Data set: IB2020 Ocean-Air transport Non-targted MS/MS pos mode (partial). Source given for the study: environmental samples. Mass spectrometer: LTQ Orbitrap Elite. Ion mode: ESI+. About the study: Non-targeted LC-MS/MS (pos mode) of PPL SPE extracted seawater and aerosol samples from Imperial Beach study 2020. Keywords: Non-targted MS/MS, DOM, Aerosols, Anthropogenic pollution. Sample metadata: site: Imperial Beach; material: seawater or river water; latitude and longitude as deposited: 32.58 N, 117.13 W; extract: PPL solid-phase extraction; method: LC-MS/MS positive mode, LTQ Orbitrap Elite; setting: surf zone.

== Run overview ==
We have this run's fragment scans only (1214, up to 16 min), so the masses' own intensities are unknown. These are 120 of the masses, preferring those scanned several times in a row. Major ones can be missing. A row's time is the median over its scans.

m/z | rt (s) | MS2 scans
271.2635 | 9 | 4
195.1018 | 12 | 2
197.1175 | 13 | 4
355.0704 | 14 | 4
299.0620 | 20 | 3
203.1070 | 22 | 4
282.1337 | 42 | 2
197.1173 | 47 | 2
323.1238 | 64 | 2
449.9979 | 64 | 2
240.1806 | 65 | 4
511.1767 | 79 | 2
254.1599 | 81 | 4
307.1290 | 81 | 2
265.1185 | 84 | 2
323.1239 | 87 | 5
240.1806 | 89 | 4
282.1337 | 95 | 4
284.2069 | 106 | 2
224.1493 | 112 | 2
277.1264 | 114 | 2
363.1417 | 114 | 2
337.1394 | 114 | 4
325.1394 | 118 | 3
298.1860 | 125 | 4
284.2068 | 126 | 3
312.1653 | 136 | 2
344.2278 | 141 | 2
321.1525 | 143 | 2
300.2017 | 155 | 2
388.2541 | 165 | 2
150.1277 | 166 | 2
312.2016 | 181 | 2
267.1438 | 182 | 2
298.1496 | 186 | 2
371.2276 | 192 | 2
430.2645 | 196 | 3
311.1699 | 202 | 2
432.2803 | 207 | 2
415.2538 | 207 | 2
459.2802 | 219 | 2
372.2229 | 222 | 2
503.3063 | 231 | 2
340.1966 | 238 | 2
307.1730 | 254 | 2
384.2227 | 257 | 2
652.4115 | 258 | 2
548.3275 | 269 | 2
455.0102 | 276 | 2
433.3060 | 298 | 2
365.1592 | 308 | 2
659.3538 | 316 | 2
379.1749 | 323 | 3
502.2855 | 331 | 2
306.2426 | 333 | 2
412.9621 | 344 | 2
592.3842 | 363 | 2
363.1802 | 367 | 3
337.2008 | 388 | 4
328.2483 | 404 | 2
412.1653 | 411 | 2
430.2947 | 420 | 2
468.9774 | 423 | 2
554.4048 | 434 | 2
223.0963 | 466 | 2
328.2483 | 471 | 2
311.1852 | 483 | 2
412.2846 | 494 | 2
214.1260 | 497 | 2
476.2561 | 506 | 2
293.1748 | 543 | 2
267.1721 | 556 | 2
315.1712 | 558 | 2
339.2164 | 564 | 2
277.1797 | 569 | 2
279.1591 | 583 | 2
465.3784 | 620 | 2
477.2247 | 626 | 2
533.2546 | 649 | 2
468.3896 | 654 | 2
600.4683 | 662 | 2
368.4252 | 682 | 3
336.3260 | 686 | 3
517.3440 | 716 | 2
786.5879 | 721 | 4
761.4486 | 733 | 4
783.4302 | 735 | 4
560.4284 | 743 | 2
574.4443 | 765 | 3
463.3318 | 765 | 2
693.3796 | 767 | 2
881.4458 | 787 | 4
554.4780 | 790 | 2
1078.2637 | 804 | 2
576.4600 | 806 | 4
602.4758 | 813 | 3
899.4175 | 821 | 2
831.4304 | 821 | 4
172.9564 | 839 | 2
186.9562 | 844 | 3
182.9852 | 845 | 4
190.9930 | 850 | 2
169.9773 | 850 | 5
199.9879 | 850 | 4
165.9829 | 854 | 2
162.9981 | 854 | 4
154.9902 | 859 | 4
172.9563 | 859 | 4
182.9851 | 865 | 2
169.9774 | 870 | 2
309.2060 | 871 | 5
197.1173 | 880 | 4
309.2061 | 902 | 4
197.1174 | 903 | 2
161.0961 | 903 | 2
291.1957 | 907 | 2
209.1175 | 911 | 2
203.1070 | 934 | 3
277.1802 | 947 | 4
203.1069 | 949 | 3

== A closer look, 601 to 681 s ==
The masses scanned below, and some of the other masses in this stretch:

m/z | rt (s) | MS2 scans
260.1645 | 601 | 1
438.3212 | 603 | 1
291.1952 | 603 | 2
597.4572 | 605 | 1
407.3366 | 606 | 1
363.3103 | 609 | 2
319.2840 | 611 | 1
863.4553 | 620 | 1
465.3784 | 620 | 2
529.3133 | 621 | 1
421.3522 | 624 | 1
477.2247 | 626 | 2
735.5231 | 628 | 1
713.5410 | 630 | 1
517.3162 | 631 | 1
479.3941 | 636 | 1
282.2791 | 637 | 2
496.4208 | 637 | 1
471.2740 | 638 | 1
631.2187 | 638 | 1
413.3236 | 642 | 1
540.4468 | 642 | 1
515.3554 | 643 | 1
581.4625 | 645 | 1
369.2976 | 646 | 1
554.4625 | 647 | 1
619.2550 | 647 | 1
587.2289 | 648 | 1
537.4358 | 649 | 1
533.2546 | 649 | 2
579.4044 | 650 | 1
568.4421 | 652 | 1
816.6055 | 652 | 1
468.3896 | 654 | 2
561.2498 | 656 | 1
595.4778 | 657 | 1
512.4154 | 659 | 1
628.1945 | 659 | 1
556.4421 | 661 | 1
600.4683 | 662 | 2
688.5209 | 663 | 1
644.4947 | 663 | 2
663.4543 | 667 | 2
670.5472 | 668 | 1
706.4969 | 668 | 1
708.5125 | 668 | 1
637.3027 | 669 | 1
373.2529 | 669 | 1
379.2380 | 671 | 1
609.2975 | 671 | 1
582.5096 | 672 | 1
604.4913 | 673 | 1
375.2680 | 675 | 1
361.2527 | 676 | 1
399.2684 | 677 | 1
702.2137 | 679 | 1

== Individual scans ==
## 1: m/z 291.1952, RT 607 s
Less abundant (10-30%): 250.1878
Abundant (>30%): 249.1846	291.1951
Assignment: Ion C18H27O3+, likely [M+H]+ of C18H26O3; structure open. This scan alone may not settle the call.
Fragment ions:
- 249.1846 C16H25O2+ loss of C2H2O
- 291.1951 C18H27O3+ (precursor)

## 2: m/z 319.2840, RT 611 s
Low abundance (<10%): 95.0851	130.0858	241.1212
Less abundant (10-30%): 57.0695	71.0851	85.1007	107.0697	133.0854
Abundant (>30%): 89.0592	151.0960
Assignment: C18H38O4, seen as [M+H]+. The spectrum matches Triethylene Glycol Monododecyl Ether, CCCCCCCCCCCCOCCOCCOCCO (MSI level 2). The spectrum does not place double bonds or branches.
Fragment ions:
- 57.0695 C4H9+
- 71.0851 C5H11+
- 85.1007 C6H13+
- 107.0697 C4H11O3+
- 151.0960 C6H15O4+

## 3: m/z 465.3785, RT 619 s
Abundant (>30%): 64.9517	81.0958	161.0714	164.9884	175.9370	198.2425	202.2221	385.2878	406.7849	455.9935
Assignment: Best ion formula, uncertain: C25H53O7+. This scan alone may not settle the call.

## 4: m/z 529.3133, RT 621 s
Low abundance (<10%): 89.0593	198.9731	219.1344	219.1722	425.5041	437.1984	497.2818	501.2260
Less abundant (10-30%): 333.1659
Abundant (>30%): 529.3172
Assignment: Fragments with one fitting formula: 89.0593 C4H9O2+. Formula: undetermined. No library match.

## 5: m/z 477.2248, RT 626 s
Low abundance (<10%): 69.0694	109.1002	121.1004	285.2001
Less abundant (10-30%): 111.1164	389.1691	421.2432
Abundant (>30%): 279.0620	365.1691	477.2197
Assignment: Fragments with one fitting formula: 121.1004 C9H13+, 111.1164 C8H15+, 69.0694 C5H9+. Formula: undetermined. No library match.

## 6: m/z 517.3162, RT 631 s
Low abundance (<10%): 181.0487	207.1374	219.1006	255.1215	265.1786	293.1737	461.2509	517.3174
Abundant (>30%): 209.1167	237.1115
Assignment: Ion C30H45O7+, likely [M+H]+ of C30H44O7; structure open.
Fragment ions:
- 207.1374 C13H19O2+
- 209.1167 C12H17O3+
- 237.1115 C13H17O4+
- 293.1737 C17H25O4+
- 461.2509 C26H37O7+ loss of C4H8
- 517.3174 C30H45O7+ (precursor)

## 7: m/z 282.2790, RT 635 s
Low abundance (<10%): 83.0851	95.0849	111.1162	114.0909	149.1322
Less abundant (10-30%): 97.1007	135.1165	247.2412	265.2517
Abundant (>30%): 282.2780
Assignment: A weak lead: FA 18:1 amide, C18H35NO, [M+H]+.
Fragment ions:
- 83.0851 C6H11+
- 95.0849 C7H11+
- 97.1007 C7H13+
- 111.1162 C8H15+
- 114.0909 C6H12NO+
- 135.1165 C10H15+
- 149.1322 C11H17+
- 247.2412 C18H31+ loss of H2O + NH3
- 265.2517 C18H33O+ loss of NH3
- 282.2780 C18H36NO+ (precursor)

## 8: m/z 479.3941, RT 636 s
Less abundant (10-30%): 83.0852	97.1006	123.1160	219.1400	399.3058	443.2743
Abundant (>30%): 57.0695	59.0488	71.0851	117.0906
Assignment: Ion C26H55O7+, likely [M+H]+ of C26H54O7; structure open. Class: Organooxygen compounds.
Candidates for C26H54O7 [M+H]+, with the chance of each:
- 10% CCCCCCCCOCC(C)OCC(C)OCC(C)OCC(C)OCC(C)OCC(C)O (in silico)
- 7% CCCCC(CC)COCC(C)OCC(C)OCC(C)OCC(C)OCC(C)OCC(C)O (in silico)
- 5% CCCCCCCCOC(C)COC(C)COC(C)COC(C)COC(C)COC(C)CO
- 78% none of these
Fragment ions:
- 57.0695 C4H9+
- 59.0488 C3H7O+
- 71.0851 C5H11+
- 83.0852 C6H11+
- 97.1006 C7H13+
- 117.0906 C6H13O2+
- 123.1160 C9H15+

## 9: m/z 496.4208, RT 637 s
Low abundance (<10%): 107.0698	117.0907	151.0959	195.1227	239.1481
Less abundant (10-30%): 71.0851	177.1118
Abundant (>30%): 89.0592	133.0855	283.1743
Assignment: Appears at about the same time as scan 8, and together they fit one molecule, C26H54O7, as [M+H]+ there and [M+NH4]+ here. So this ion is probably C26H58NO7+.
Fragment ions:
- 71.0851 C5H11+
- 107.0698 C4H11O3+
- 117.0907 C6H13O2+
- 151.0959 C6H15O4+
- 195.1227 C8H19O5+
- 239.1481 C10H23O6+
- 283.1743 C12H27O7+

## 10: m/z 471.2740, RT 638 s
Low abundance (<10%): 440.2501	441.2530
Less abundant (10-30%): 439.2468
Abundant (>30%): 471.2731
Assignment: Best ion formula, uncertain: C28H39O6+.
Candidates for C28H38O6 [M+H]+, with the chance of each:
- 12% methyl lucidenate F, COC(=O)CCC(C)C1CC(=O)C2(C)C3=C(C(=O)CC12C)C1(C)CCC(=O)C(C)(C)C1CC3=O
- 88% none of these
Fragment ions:
- 439.2468 C27H35O5+ loss of CH4O
- 471.2731 C28H39O6+ (precursor)

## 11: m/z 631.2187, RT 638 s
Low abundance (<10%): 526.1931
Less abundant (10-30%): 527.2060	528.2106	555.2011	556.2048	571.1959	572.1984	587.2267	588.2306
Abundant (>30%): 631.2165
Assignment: Ion C36H31N4O7+, likely [M+H]+ of C36H30N4O7; structure open.

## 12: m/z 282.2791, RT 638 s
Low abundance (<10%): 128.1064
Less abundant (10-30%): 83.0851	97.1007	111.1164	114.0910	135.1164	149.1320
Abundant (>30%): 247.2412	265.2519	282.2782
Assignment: A weak lead: FA 18:1 amide, C18H35NO, [M+H]+.
Fragment ions:
- 83.0851 C6H11+
- 97.1007 C7H13+
- 111.1164 C8H15+
- 114.0910 C6H12NO+
- 128.1064 C7H14NO+
- 135.1164 C10H15+
- 149.1320 C11H17+
- 247.2412 C18H31+ loss of H2O + NH3
- 265.2519 C18H33O+ loss of NH3
- 282.2782 C18H36NO+ (precursor)

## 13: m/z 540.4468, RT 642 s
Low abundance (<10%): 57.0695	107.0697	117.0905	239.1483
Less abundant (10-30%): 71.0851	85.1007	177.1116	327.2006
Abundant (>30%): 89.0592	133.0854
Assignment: [M+NH4]+ of C28H58O8; a weak lead is CCCCCCCCCCCCCCOCCOCCOCCOCCOCCOCCOCCO or something close to it. Class: Organooxygen compounds.
Fragment ions:
- 57.0695 C4H9+
- 71.0851 C5H11+
- 85.1007 C6H13+
- 107.0697 C4H11O3+
- 117.0905 C6H13O2+
- 239.1483 C10H23O6+
- 327.2006 C14H31O8+

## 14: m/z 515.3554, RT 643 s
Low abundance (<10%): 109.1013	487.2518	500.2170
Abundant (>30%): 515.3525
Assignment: Ion formula C26H52NaO8+; adduct and structure open. Another ion of the same compound would help confirm this.

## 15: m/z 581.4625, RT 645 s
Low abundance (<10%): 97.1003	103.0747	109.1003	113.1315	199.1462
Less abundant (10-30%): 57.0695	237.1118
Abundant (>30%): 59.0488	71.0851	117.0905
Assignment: Best ion formula, uncertain: C31H65O9+.
Fragment ions:
- 57.0695 C4H9+
- 59.0488 C3H7O+
- 71.0851 C5H11+
- 97.1003 C7H13+
- 103.0747 C5H11O2+
- 109.1003 C8H13+
- 113.1315 C8H17+
- 117.0905 C6H13O2+
- 237.1118 C13H17O4+

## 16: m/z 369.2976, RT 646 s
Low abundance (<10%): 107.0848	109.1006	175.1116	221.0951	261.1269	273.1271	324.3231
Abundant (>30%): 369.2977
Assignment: Ion formula C20H42NaO4+; adduct and structure open. Another ion of the same compound would help confirm this.

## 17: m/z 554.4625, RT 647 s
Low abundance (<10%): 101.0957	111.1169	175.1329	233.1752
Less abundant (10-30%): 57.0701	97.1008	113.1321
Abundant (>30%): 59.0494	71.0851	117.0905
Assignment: Ion C29H64NO8+, likely [M+NH4]+ of C29H60O8; structure open. Class: Organooxygen compounds.
Candidates for C29H60O8 [M+NH4]+, with the chance of each:
- 14% CCCCCCCCOCC(C)OCC(C)OCC(C)OCC(C)OCC(C)OCC(C)OCC(C)O (in silico)
- 6% CCCCC(CC)COCC(C)OCC(C)OCC(C)OCC(C)OCC(C)OCC(C)OCC(C)O (in silico)
- 80% none of these
Fragment ions:
- 57.0701 C4H9+
- 59.0494 C3H7O+
- 71.0851 C5H11+
- 97.1008 C7H13+
- 101.0957 C6H13O+
- 111.1169 C8H15+
- 113.1321 C8H17+
- 117.0905 C6H13O2+
- 175.1329 C9H19O3+

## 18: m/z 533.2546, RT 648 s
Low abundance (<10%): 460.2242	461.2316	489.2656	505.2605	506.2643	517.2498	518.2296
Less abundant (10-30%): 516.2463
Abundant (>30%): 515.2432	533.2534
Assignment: Best ion formula, uncertain: C33H33N4O3+.
Fragment ions:
- 461.2316 C30H29N4O+ loss of C3H4O2
- 515.2432 C33H31N4O2+ loss of H2O
- 533.2534 C33H33N4O3+ (precursor)

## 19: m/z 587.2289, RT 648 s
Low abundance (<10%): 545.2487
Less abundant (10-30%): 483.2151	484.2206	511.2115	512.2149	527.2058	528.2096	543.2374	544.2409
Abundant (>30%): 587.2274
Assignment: Precursor loses CO2 to 543.2374, C2H4O2 to 527.2058. Formula: undetermined. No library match.

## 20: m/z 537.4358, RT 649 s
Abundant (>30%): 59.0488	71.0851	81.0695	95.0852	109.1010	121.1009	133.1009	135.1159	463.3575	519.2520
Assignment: Ion C29H61O8+, likely [M+H]+ of C29H60O8; structure open. Class: Organooxygen compounds. This scan alone may not settle the call.
Candidates for C29H60O8 [M+H]+, with the chance of each:
- 10% CCCCCCCCOCC(C)OCC(C)OCC(C)OCC(C)OCC(C)OCC(C)OCC(C)O (in silico)
- 90% none of these
Fragment ions:
- 59.0488 C3H7O+
- 71.0851 C5H11+
- 81.0695 C6H9+
- 95.0852 C7H11+
- 109.1010 C8H13+
- 121.1009 C9H13+
- 133.1009 C10H13+
- 135.1159 C10H15+

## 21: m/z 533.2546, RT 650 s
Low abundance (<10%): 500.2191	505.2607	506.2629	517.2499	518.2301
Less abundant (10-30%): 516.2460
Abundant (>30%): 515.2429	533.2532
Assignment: Best ion formula, uncertain: C33H33N4O3+.
Fragment ions:
- 515.2429 C33H31N4O2+ loss of H2O
- 533.2532 C33H33N4O3+ (precursor)

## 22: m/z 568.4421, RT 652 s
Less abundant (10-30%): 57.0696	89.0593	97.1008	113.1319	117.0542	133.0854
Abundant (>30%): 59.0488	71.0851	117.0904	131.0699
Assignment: Ion C29H62NO9+, likely [M+NH4]+ of C29H58O9; structure open. Class: Organooxygen compounds.
Fragment ions:
- 57.0696 C4H9+
- 59.0488 C3H7O+
- 71.0851 C5H11+
- 89.0593 C4H9O2+
- 97.1008 C7H13+
- 113.1319 C8H17+
- 117.0542 C5H9O3+
- 117.0904 C6H13O2+
- 131.0699 C6H11O3+
- 133.0854 C6H13O3+

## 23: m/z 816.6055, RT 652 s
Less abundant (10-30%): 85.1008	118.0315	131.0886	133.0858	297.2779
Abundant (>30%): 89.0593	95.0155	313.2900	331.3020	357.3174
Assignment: Fragments with one fitting formula: 133.0858 C6H13O3+, 89.0593 C4H9O2+, 85.1008 C6H13+. Commonly read as 133.0858 (polyethylene glycol unit), 89.0593 (polyethylene glycol unit), though other structures fit. Formula: undetermined. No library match.

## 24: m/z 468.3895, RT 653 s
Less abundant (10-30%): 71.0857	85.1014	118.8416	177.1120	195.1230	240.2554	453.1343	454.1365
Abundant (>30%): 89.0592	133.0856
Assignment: Best ion formula, uncertain: C24H54NO7+.
Candidates for C24H50O7 [M+NH4]+, with the chance of each:
- 31% Hexaethylene glycol monododecyl ether, CCCCCCCCCCCCOCCOCCOCCOCCOCCOCCO
- 69% none of these
Fragment ions:
- 71.0857 C5H11+
- 85.1014 C6H13+

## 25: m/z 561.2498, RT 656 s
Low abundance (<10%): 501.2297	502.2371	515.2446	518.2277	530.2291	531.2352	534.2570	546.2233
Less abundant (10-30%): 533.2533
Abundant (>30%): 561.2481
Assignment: Best ion formula, uncertain: C34H33N4O4+. Class: Tetrapyrroles and derivatives.
Fragment ions:
- 530.2291 C33H30N4O3+•
- 533.2533 C33H33N4O3+ loss of CO
- 546.2233 C33H30N4O4+•
- 561.2481 C34H33N4O4+ (precursor)

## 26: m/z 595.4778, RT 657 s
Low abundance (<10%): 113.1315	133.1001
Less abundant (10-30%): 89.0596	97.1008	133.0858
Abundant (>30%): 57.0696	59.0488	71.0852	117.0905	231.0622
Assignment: Ion C32H67O9+, likely [M+H]+ of C32H66O9; structure open.
Fragment ions:
- 57.0696 C4H9+
- 59.0488 C3H7O+
- 71.0852 C5H11+
- 97.1008 C7H13+
- 113.1315 C8H17+
- 117.0905 C6H13O2+
- 133.1001 C10H13+

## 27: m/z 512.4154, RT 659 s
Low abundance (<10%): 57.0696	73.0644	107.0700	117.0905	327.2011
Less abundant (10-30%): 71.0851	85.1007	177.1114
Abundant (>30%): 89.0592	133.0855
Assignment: [M+NH4]+ of C26H54O8; a weak lead is Dodecylheptaglycol, CCCCCCCCCCCCOCCOCCOCCOCCOCCOCCOCCO or something close to it. Class: Organooxygen compounds.
Fragment ions:
- 57.0696 C4H9+
- 71.0851 C5H11+
- 73.0644 C4H9O+
- 85.1007 C6H13+
- 89.0592 C4H9O2+
- 107.0700 C4H11O3+
- 117.0905 C6H13O2+
- 133.0855 C6H13O3+
- 177.1114 C8H17O4+
- 327.2011 C14H31O8+

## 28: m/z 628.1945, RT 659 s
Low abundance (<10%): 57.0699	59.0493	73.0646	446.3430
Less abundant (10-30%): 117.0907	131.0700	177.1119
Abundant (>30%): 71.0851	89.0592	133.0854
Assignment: Fragments with one fitting formula: 133.0854 C6H13O3+, 131.0700 C6H11O3+, 117.0907 C6H13O2+, 89.0592 C4H9O2+, 73.0646 C4H9O+, 71.0851 C5H11+, 59.0493 C3H7O+, 57.0699 C4H9+. Commonly read as 133.0854 (polyethylene glycol unit), 89.0592 (polyethylene glycol unit), though other structures fit. Formula: undetermined. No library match.

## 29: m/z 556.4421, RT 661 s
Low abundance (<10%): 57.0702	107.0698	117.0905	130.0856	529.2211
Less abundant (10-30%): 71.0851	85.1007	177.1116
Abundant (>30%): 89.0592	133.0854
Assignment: [M+NH4]+ of C28H58O9; a weak lead is Octaethylene glycol monododecyl ether, CCCCCCCCCCCCOCCOCCOCCOCCOCCOCCOCCOCCO or something close to it. Class: Organooxygen compounds.
Fragment ions:
- 57.0702 C4H9+
- 71.0851 C5H11+
- 85.1007 C6H13+
- 89.0592 C4H9O2+
- 107.0698 C4H11O3+
- 117.0905 C6H13O2+
- 133.0854 C6H13O3+
- 177.1116 C8H17O4+

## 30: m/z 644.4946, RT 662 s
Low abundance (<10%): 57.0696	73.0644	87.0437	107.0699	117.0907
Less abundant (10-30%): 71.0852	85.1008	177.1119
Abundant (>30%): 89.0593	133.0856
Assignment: [M+NH4]+ of C32H66O11; a weak lead is CCCCCCCCCCCCOCCOCCOCCOCCOCCOCCOCCOCCOCCOCCO or something close to it. Class: Organooxygen compounds.
Fragment ions:
- 57.0696 C4H9+
- 71.0852 C5H11+
- 73.0644 C4H9O+
- 85.1008 C6H13+
- 87.0437 C4H7O2+
- 89.0593 C4H9O2+
- 107.0699 C4H11O3+
- 117.0907 C6H13O2+
- 133.0856 C6H13O3+
- 177.1119 C8H17O4+

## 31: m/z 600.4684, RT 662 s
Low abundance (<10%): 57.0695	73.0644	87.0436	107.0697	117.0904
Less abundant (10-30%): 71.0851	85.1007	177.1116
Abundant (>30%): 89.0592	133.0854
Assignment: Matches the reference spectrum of Polidocanol. Formula C30H62O10, ion [M+NH4]+, structure CCCCCCCCCCCCOCCOCCOCCOCCOCCOCCOCCOCCOCCO. Branching and double-bond position are not determined by this spectrum. (Organic oxygen compounds / Organooxygen compounds).
Fragment ions:
- 57.0695 C4H9+
- 71.0851 C5H11+
- 73.0644 C4H9O+
- 85.1007 C6H13+
- 87.0436 C4H7O2+
- 89.0592 C4H9O2+
- 107.0697 C4H11O3+
- 117.0904 C6H13O2+
- 133.0854 C6H13O3+
- 177.1116 C8H17O4+

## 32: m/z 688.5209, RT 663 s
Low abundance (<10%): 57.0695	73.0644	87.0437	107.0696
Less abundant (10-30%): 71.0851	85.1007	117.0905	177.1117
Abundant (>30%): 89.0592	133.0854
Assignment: [M+NH4]+ of C34H70O12; a weak lead is CCCCCCCCCCCCOCCOCCOCCOCCOCCOCCOCCOCCOCCOCCOCCO or something close to it. Class: Organooxygen compounds.
Fragment ions:
- 57.0695 C4H9+
- 71.0851 C5H11+
- 73.0644 C4H9O+
- 85.1007 C6H13+
- 87.0437 C4H7O2+
- 89.0592 C4H9O2+
- 107.0696 C4H11O3+
- 117.0905 C6H13O2+
- 133.0854 C6H13O3+
- 177.1117 C8H17O4+

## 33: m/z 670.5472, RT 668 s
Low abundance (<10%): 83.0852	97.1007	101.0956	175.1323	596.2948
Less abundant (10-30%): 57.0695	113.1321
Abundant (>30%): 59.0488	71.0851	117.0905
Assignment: Ion C35H76NO10+, likely [M+NH4]+ of C35H72O10; structure open. Class: Organooxygen compounds.
Candidates for C35H72O10 [M+NH4]+, with the chance of each:
- 16% CCCCCCCCOCC(C)OCC(C)OCC(C)OCC(C)OCC(C)OCC(C)OCC(C)OCC(C)OCC(C)O (in silico)
- 84% none of these
Fragment ions:
- 57.0695 C4H9+
- 59.0488 C3H7O+
- 71.0851 C5H11+
- 83.0852 C6H11+
- 97.1007 C7H13+
- 101.0956 C6H13O+
- 113.1321 C8H17+
- 117.0905 C6H13O2+
- 175.1323 C9H19O3+

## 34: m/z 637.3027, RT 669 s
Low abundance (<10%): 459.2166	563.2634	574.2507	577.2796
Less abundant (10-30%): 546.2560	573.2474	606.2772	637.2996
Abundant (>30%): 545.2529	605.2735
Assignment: Ion C37H41N4O6+, likely [M+H]+ of C37H40N4O6; structure open. Class: Tetrapyrroles and derivatives.
Candidates for C37H40N4O6 [M+H]+, with the chance of each:
- 33% C=Cc1c(C)c2cc3[nH]c(cc4nc(c(CC(=O)OC)c5nc(cc1[nH]2)C(C)=C5C(=O)OC)C(CCC(=O)OC)C4C)c(C)c3C=C
- 3% C=Cc1cc2cc3[nH]c(cc4nc(cc5nc(cc1[nH]2)C(C)=C5CCC(=O)OC)C(CCC(=O)OC)=C4C)c(C)c3CCC(=O)OC
- 64% none of these
Fragment ions:
- 459.2166 C30H27N4O+
- 545.2529 C34H33N4O3+ loss of C3H8O3
- 563.2634 C34H35N4O4+ loss of C3H6O2
- 573.2474 C35H33N4O4+
- 605.2735 C36H37N4O5+ loss of CH4O
- 637.2996 C37H41N4O6+ (precursor)

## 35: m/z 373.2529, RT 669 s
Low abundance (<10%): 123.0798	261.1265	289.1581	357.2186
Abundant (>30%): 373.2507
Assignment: Ion formula C27H33O+; adduct and structure open. This scan alone may not settle the call.
Fragment ions:
- 123.0798 C8H11O+
- 261.1265 C19H17O+
- 289.1581 C21H21O+ loss of C6H12
- 373.2507 C27H33O+ (precursor)

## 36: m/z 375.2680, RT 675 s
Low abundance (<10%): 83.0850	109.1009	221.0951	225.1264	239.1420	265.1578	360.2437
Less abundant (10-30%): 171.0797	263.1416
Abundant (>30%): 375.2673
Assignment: Best ion formula, uncertain: C27H35O+. This scan alone may not settle the call.
Fragment ions:
- 83.0850 C6H11+
- 109.1009 C8H13+
- 171.0797 C12H11O+
- 221.0951 C16H13O+
- 225.1264 C16H17O+
- 239.1420 C17H19O+
- 263.1416 C19H19O+
- 265.1578 C19H21O+
- 360.2437 C26H32O+•
- 375.2673 C27H35O+ (precursor)

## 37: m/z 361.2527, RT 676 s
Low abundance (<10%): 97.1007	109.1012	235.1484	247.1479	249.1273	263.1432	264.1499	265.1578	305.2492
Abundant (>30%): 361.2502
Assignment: Tentative formulas, best first: C26H33O+ 0.90. If C26H33O+: fragments: 265.1578 C19H21O+, 249.1273 C18H17O+, 247.1479 C19H19+, 109.1012 C8H13+, 97.1007 C7H13+. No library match.

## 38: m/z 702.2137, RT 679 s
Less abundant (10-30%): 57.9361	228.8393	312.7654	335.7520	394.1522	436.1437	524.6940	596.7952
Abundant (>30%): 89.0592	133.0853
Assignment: Likely siloxane background ion. This scan alone may not settle the call.

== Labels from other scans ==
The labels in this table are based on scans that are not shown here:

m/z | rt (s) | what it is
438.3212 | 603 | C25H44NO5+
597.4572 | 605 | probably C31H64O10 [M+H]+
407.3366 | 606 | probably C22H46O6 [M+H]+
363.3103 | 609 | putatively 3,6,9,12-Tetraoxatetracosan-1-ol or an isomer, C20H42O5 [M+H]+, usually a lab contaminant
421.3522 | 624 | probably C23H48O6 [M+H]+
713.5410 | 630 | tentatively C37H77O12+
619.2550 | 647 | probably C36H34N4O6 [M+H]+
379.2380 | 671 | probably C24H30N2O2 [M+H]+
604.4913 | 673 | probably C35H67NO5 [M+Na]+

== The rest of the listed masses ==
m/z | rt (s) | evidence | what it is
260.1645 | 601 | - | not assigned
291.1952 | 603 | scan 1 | probably C18H26O3 [M+H]+
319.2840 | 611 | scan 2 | putatively Triethylene Glycol Monododecyl Ether or an isomer, C18H38O4 [M+H]+, usually a lab contaminant
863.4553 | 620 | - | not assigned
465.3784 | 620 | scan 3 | tentatively C25H53O7+
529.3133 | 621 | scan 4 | not assigned
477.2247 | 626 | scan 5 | not assigned
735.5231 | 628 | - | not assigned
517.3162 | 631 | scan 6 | probably C30H44O7 [M+H]+
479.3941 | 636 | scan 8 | probably C26H54O7 [M+H]+
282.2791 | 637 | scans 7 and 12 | tentatively FA 18:1 amide, C18H35NO [M+H]+, usually a lab contaminant
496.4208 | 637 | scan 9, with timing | probably [M+NH4]+ of the molecule that gives 479.3941 (C26H54O7)
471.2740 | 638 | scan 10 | tentatively C28H39O6+
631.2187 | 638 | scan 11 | probably C36H30N4O7 [M+H]+
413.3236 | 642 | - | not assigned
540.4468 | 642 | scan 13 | tentatively CCCCCCCCCCCCCCOCCOCCOCCOCCOCCOCCOCCO or an isomer, C28H58O8 [M+NH4]+, usually a lab contaminant
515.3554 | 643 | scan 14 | probably C26H52NaO8+
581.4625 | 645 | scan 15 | tentatively C31H65O9+
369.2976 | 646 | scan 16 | probably C20H42NaO4+
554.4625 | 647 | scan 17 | probably C29H60O8 [M+NH4]+
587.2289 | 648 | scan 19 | not assigned
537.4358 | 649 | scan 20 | probably C29H60O8 [M+H]+
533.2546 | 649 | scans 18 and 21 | tentatively C33H33N4O3+
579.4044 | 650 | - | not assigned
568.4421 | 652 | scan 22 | probably C29H58O9 [M+NH4]+
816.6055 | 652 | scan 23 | not assigned
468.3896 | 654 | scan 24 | tentatively C24H54NO7+, in a PEG-type series, so probably a contaminant
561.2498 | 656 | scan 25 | tentatively C34H33N4O4+
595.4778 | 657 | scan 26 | probably C32H66O9 [M+H]+
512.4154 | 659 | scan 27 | tentatively Dodecylheptaglycol or an isomer, C26H54O8 [M+NH4]+, usually a lab contaminant
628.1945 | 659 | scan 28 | not assigned
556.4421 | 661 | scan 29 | tentatively Octaethylene glycol monododecyl ether or an isomer, C28H58O9 [M+NH4]+, usually a lab contaminant
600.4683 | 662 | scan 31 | putatively Polidocanol or an isomer, C30H62O10 [M+NH4]+, usually a lab contaminant
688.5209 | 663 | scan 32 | tentatively CCCCCCCCCCCCOCCOCCOCCOCCOCCOCCOCCOCCOCCOCCOCCO or an isomer, C34H70O12 [M+NH4]+, usually a lab contaminant
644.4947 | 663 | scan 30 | tentatively CCCCCCCCCCCCOCCOCCOCCOCCOCCOCCOCCOCCOCCOCCO or an isomer, C32H66O11 [M+NH4]+, usually a lab contaminant
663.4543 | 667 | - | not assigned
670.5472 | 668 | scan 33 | probably C35H72O10 [M+NH4]+
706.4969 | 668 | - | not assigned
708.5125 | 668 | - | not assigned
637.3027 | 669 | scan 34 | probably C37H40N4O6 [M+H]+
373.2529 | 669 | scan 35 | probably C27H33O+
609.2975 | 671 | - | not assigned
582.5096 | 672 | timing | probably [M+H]+ of the molecule that gives 604.4913 (C35H67NO5)
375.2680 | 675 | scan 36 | tentatively C27H35O+
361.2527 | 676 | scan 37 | not assigned
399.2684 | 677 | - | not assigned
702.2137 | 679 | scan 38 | probably a siloxane background ion

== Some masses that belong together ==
- At 636 s, 2 masses probably come from one molecule, C26H54O7: 479.3941 [M+H]+ and 496.4208 [M+NH4]+.
- At 673 s, 2 masses probably come from one molecule, C35H67NO5: 604.4913 [M+Na]+ and 582.5096 [M+H]+.